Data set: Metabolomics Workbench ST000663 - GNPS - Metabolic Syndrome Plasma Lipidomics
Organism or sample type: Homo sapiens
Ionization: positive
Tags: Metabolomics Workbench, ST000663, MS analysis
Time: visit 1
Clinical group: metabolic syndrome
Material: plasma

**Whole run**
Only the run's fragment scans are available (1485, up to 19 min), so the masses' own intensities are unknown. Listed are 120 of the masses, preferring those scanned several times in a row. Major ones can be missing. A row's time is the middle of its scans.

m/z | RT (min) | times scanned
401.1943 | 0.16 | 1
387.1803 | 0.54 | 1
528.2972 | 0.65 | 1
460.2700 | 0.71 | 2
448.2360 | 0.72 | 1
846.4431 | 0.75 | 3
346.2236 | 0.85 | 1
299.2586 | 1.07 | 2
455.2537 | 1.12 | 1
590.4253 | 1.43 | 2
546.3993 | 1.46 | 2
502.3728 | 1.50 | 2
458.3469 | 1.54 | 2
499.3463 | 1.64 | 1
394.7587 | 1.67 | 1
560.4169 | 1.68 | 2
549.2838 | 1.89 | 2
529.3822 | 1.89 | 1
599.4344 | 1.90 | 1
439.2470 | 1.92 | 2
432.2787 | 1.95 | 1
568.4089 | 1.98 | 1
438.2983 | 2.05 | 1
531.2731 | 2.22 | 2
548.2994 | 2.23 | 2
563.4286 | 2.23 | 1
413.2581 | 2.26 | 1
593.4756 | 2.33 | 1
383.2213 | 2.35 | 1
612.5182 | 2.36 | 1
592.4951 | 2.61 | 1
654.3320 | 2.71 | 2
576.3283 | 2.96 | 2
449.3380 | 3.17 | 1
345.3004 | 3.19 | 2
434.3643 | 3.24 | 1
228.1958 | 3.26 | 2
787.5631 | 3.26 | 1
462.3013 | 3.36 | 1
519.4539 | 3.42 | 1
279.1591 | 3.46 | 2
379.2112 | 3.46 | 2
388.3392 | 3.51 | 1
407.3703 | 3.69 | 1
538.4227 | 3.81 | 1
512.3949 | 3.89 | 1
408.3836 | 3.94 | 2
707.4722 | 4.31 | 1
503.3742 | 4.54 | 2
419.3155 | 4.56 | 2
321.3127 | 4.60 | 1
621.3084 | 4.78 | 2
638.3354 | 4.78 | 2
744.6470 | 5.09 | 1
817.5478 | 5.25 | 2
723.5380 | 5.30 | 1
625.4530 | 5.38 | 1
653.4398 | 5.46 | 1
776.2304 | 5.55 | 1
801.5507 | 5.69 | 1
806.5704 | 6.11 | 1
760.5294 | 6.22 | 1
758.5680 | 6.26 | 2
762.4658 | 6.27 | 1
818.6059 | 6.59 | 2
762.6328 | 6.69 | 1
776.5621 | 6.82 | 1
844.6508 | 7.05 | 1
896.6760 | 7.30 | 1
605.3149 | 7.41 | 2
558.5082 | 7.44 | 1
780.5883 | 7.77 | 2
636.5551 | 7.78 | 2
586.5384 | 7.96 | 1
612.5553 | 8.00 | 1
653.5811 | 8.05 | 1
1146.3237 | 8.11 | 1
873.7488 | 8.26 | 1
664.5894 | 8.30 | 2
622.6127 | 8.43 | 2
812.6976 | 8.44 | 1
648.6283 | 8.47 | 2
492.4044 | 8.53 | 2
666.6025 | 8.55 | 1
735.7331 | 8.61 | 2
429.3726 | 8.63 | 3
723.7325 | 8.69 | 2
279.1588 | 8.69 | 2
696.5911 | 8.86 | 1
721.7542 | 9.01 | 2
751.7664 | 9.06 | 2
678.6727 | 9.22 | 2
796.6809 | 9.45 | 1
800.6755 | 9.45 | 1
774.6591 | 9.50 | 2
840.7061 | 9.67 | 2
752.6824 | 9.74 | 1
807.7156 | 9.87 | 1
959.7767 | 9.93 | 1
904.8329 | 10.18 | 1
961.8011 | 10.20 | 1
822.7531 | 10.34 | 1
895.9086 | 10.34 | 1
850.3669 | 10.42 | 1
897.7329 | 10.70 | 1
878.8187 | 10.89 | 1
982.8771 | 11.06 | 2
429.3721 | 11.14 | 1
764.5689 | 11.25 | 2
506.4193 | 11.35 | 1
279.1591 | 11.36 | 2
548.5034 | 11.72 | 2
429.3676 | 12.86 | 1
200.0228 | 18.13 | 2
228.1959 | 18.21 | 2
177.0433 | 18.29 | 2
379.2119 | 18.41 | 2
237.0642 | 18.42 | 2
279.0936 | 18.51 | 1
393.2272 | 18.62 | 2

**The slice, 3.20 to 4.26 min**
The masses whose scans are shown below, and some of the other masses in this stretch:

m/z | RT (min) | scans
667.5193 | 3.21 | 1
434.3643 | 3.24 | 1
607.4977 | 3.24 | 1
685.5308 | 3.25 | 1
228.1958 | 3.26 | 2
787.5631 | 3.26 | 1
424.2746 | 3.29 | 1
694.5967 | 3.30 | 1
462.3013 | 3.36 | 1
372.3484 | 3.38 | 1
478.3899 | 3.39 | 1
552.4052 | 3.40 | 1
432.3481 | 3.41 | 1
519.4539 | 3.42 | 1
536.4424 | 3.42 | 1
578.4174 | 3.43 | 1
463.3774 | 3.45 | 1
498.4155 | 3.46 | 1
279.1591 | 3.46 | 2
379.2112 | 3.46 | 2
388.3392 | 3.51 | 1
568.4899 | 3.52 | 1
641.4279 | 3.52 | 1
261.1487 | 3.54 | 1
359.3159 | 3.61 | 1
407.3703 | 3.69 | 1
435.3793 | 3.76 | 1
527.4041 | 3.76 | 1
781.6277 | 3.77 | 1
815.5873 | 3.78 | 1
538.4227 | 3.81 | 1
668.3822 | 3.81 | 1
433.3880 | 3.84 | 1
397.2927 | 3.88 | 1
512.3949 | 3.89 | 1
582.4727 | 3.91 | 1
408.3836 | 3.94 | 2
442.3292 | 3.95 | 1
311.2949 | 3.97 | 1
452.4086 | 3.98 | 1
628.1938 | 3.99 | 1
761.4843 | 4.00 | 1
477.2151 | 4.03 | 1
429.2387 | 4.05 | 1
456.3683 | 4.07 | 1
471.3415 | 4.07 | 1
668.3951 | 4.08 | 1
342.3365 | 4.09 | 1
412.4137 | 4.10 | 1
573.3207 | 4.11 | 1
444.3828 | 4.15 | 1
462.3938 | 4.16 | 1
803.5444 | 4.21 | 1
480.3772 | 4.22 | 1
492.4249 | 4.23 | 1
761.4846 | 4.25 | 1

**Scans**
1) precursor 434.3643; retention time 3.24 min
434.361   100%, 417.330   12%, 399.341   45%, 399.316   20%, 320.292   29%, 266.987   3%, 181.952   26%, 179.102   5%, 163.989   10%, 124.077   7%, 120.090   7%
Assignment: Ion formula probably C27H48NO3+. A better scan would help confirm this.

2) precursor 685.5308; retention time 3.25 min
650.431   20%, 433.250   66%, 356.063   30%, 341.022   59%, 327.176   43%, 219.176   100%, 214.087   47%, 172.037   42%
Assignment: Ion formula probably C37H73N4O5S+.
Peak formulas, by exact mass:
m/z 433.250 C19H37N4O5S+
Structure candidates for C37H72N4O5S [M+H]+, most likely first:
Trodusquemine, CC(C)C(CCC(C)C1CCC2C3C(O)CC4CC(NCCCNCCCCNCCCN)CCC4(C)C3CCC12C)OS(=O)(=O)O, p=0.46
other, p=0.54

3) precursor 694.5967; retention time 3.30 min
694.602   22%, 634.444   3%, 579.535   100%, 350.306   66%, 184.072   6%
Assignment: Candidate ion formulas, none certain: C42H80NO6+ 0.71. The first would be C42H76O6 as [M+NH4]+. Assuming C42H80NO6+: fragment formulas: 579.535 C37H71O4+, 350.306 C22H40NO2+. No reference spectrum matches.

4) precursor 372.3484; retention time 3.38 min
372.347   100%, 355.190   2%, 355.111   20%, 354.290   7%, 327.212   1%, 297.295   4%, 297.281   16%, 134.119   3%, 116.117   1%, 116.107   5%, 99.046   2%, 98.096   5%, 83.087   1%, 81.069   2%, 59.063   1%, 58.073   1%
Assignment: Ion formula probably C22H46NO3+.

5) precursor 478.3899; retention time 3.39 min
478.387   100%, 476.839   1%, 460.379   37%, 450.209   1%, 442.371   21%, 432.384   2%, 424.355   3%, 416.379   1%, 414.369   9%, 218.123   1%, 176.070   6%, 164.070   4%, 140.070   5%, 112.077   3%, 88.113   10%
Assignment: Ion formula C29H52NO4+; adduct and structure open.
Peak formulas, by exact mass:
m/z 478.387 C29H52NO4+ (precursor)
m/z 460.379 C29H50NO3+ loss of H2O
m/z 442.371 C29H48NO2+ loss of 2 H2O
m/z 432.384 C28H50NO2+ loss of CH2O2
m/z 176.070 C10H10NO2+
m/z 164.070 C9H10NO2+
m/z 140.070 C7H10NO2+
m/z 112.077 C6H10NO+
m/z 88.113 C5H14N+

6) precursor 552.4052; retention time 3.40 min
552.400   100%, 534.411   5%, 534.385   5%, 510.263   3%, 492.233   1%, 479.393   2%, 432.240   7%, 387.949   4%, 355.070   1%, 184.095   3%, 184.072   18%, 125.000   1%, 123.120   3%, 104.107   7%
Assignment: Fragments are those of a lysophosphatidylcholine. Mass fits LPC 20:0, C28H58NO7P, as [M+H]+.
Peak formulas, by exact mass:
m/z 552.400 C28H59NO7P+ (precursor)
m/z 184.072 C5H15NO4P+
m/z 125.000 C2H6O4P+
m/z 104.107 C5H14NO+

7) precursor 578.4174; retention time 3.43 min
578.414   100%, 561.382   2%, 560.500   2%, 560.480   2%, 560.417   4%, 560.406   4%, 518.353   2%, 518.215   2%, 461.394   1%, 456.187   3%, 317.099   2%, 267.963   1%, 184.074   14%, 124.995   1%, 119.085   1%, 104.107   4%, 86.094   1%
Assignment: Level 3: LPC 22:1 | C30H60NO7P | [M+H]+. Double-bond position and branching are not determined.
Peak formulas, by exact mass:
m/z 578.414 C30H61NO7P+ (precursor)
m/z 560.406 C30H59NO6P+ loss of H2O
m/z 184.074 C5H15NO4P+
m/z 119.085 C9H11+
m/z 104.107 C5H14NO+

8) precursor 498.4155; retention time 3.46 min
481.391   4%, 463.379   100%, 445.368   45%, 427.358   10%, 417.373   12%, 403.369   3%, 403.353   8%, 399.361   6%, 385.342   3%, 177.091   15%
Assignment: Likely formula C29H52O5 ([M+NH4]+, ion C29H56NO5+).
Peak formulas, by exact mass:
m/z 463.379 C29H51O4+ loss of H2O + NH3
m/z 445.368 C29H49O3+ loss of 2 H2O + NH3
m/z 427.358 C29H47O2+
m/z 417.373 C28H49O2+
m/z 399.361 C28H47O+
m/z 177.091 C11H13O2+

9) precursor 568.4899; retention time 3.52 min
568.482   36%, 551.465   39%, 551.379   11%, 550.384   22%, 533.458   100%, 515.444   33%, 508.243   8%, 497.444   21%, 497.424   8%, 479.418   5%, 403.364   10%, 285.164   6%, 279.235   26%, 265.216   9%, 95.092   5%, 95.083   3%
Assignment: Losses from the precursor: NH3 to 551.465. Candidate ion formulas, none certain: C34H66NO5+ 0.39. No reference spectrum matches.

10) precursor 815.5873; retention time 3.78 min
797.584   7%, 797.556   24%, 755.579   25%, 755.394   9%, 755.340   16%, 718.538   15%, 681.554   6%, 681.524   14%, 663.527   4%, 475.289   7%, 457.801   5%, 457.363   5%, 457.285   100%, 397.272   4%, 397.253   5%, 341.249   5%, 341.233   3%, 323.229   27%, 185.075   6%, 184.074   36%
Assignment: Likely formula C44H80NO9P ([M+NH4]+, ion C44H84N2O9P+). A better scan would help confirm this.
Peak formulas, by exact mass:
m/z 797.584 C44H82N2O8P+ loss of H2O
m/z 797.556 C44H80NO9P+•
m/z 718.538 C39H77NO8P+ loss of C5H7NO
m/z 457.363 C25H49N2O5+
m/z 457.285 C23H42N2O5P+
m/z 341.249 C23H33O2+
m/z 184.074 C5H15NO4P+

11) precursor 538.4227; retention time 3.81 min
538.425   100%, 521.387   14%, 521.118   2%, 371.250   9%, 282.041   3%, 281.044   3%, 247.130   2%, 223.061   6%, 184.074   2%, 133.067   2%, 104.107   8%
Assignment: Ion formula probably C28H61NO6P+.

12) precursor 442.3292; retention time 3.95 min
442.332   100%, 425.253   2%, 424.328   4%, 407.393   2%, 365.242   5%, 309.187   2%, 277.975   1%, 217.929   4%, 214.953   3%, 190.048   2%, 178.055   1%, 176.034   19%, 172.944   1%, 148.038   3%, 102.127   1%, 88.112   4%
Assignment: By mass alone: 102.127 C6H16N+, 88.112 C5H14N+. Candidate ion formulas, none certain: C21H49NO6P+ 0.23. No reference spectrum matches.

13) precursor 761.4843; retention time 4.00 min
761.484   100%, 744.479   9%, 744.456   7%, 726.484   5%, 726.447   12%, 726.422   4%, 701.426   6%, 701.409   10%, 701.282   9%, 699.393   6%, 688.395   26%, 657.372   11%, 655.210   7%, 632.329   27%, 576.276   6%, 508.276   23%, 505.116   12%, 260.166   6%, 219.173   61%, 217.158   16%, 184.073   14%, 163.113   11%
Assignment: Losses from the precursor: NH3 to 744.456, H2O + NH3 to 726.447. By mass alone: 163.113 C11H15O+. Formula: undetermined. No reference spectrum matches.

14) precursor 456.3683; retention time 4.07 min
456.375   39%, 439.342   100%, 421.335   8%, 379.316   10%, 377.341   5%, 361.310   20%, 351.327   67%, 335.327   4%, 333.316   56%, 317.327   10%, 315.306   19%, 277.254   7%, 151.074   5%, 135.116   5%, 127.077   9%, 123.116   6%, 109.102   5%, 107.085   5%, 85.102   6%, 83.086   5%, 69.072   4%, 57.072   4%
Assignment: Likely formula C26H46O5 ([M+NH4]+, ion C26H50NO5+).
Peak formulas, by exact mass:
m/z 439.342 C26H47O5+ loss of NH3
m/z 377.341 C25H45O2+ loss of CH5NO3
m/z 361.310 C24H41O2+
m/z 351.327 C23H43O2+
m/z 333.316 C23H41O+
m/z 315.306 C23H39+
m/z 277.254 C19H33O+
m/z 135.116 C10H15+
m/z 123.116 C9H15+
m/z 109.102 C8H13+
m/z 107.085 C8H11+
m/z 85.102 C6H13+
m/z 83.086 C6H11+
Structure candidates for C26H46O5 [M+NH4]+, most likely first:
CCCCCCCCCCCCCCCCCC=C1CC(CO)(COC(C)=O)OC1=O, p=0.46
other, p=0.54

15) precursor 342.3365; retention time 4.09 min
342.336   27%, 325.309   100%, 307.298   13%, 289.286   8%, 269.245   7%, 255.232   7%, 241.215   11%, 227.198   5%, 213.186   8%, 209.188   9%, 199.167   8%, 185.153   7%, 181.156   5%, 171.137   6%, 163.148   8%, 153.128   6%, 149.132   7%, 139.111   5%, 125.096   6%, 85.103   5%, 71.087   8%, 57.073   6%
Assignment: Ion formula C21H44NO2+; adduct and structure open.
Peak formulas, by exact mass:
m/z 342.336 C21H44NO2+ (precursor)
m/z 325.309 C21H41O2+ loss of NH3
m/z 255.232 C16H31O2+ loss of C5H13N
m/z 213.186 C13H25O2+
m/z 185.153 C11H21O2+
m/z 171.137 C10H19O2+
m/z 163.148 C12H19+
m/z 153.128 C10H17O+
m/z 149.132 C11H17+
m/z 139.111 C9H15O+
m/z 125.096 C8H13O+
Structure candidates for C21H40O2 [M+NH4]+, most likely first:
10-[(1R,2S)-2-octylcyclopropyl]decanoic acid, CCCCCCCCC1CC1CCCCCCCCCC(=O)O, p=0.11
CCCCCCC1CC1CCCCCCCCCCCC(=O)O (in silico), p=0.05
other, p=0.84

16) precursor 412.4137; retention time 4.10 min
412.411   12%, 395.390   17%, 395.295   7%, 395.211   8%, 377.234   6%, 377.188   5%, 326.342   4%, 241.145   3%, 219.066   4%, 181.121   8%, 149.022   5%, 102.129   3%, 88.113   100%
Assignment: Candidate ion formulas, none certain: C26H54NO2+ 0.80. The first would be C26H53NO2 as [M+H]+. Assuming C26H54NO2+: assigned ions: 395.390 C26H51O2+, 88.113 C5H14N+. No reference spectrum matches.

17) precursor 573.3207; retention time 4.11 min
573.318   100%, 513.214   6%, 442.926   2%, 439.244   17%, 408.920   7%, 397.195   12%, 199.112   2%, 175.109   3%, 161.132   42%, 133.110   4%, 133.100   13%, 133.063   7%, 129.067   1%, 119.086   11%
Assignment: By mass alone: 161.132 C12H17+, 119.086 C9H11+. Formula: undetermined. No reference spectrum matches.

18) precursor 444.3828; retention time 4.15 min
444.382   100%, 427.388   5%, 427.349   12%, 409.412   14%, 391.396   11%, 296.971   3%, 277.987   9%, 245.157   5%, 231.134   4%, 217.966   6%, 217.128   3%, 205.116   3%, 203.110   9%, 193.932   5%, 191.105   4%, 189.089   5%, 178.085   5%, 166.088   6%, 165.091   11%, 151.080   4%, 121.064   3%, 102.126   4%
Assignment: Ion formula probably C29H50NO2+. A better scan would help confirm this.

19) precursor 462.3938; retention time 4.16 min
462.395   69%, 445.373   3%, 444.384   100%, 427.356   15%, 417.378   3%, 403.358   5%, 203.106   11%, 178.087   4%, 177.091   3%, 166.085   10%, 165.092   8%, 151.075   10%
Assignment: Ion formula probably C29H52NO3+.
Peak formulas, by exact mass:
m/z 462.395 C29H52NO3+ (precursor)
m/z 444.384 C29H50NO2+ loss of H2O
m/z 427.356 C29H47O2+ loss of H2O + NH3
m/z 403.358 C27H47O2+ loss of C2H5NO
m/z 203.106 C13H15O2+
m/z 178.087 C10H12NO2+
m/z 166.085 C9H12NO2+
m/z 165.092 C10H13O2+
m/z 151.075 C9H11O2+

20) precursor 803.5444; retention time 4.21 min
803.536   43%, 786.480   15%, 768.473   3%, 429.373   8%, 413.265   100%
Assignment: Ion formula probably C48H76NaO8+. Likely class: Steroids and steroid derivatives.
Peak formulas, by exact mass:
m/z 803.536 C48H76NaO8+ (precursor)
m/z 429.373 C29H49O2+
m/z 413.265 C24H38NaO4+

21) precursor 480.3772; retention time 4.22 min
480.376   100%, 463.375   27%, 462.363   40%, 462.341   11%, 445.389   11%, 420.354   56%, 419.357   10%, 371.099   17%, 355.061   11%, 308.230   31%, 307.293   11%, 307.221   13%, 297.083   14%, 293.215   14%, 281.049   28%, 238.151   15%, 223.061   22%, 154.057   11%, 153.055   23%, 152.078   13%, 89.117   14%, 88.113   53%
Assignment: Formula: undetermined. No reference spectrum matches.

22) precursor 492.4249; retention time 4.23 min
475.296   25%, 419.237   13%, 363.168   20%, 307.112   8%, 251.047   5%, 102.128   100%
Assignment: By mass alone: 102.128 C6H16N+. Candidate ion formulas, none certain: C27H58NO6+ 0.16. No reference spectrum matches.

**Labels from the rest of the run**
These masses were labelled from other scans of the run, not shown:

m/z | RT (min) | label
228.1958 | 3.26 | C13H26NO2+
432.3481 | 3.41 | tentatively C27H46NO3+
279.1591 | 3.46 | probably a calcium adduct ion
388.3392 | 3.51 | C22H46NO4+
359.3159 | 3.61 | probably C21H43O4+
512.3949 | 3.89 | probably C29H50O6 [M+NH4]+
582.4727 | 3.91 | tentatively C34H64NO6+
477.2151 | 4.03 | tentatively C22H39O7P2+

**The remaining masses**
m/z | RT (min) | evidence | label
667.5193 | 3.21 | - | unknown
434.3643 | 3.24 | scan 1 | tentatively C27H48NO3+
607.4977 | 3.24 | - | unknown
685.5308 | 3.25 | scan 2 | tentatively C37H73N4O5S+
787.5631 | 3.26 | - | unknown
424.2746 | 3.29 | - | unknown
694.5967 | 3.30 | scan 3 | unknown
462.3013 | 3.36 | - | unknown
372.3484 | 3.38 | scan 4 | tentatively C22H46NO3+
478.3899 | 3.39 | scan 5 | C29H52NO4+
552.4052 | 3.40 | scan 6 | LPC 20:0, C28H58NO7P [M+H]+
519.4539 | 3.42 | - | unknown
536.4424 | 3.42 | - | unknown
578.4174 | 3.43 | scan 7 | LPC 22:1, C30H60NO7P [M+H]+
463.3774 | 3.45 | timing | probably [M+H-H2O]+ of the molecule that gives 498.4155 (C29H52O5)
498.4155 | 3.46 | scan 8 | probably C29H52O5 [M+NH4]+
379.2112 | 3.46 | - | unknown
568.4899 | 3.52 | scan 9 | unknown
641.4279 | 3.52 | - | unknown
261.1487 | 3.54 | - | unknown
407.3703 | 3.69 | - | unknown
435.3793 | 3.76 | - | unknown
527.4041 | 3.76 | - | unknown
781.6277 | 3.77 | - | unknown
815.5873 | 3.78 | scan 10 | probably C44H80NO9P [M+NH4]+
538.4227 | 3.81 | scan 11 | tentatively C28H61NO6P+
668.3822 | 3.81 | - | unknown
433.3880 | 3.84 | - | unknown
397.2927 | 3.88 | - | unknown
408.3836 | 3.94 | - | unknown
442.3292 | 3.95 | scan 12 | unknown
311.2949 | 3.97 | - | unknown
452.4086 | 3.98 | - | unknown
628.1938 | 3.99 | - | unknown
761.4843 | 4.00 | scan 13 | unknown
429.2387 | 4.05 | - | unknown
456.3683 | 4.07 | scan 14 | probably C26H46O5 [M+NH4]+
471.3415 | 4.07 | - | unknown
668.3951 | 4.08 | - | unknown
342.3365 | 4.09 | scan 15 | C21H44NO2+
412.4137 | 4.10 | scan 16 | unknown
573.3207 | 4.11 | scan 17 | unknown
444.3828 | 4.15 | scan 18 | tentatively C29H50NO2+
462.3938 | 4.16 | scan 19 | tentatively C29H52NO3+
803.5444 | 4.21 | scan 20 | tentatively C48H76NaO8+
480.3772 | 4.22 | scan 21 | unknown
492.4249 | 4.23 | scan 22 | unknown
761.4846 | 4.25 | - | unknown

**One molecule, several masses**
- At 3.46 min, 2 masses probably come from one molecule, C29H52O5: 498.4155 [M+NH4]+ and 463.3774 [M+H-H2O]+.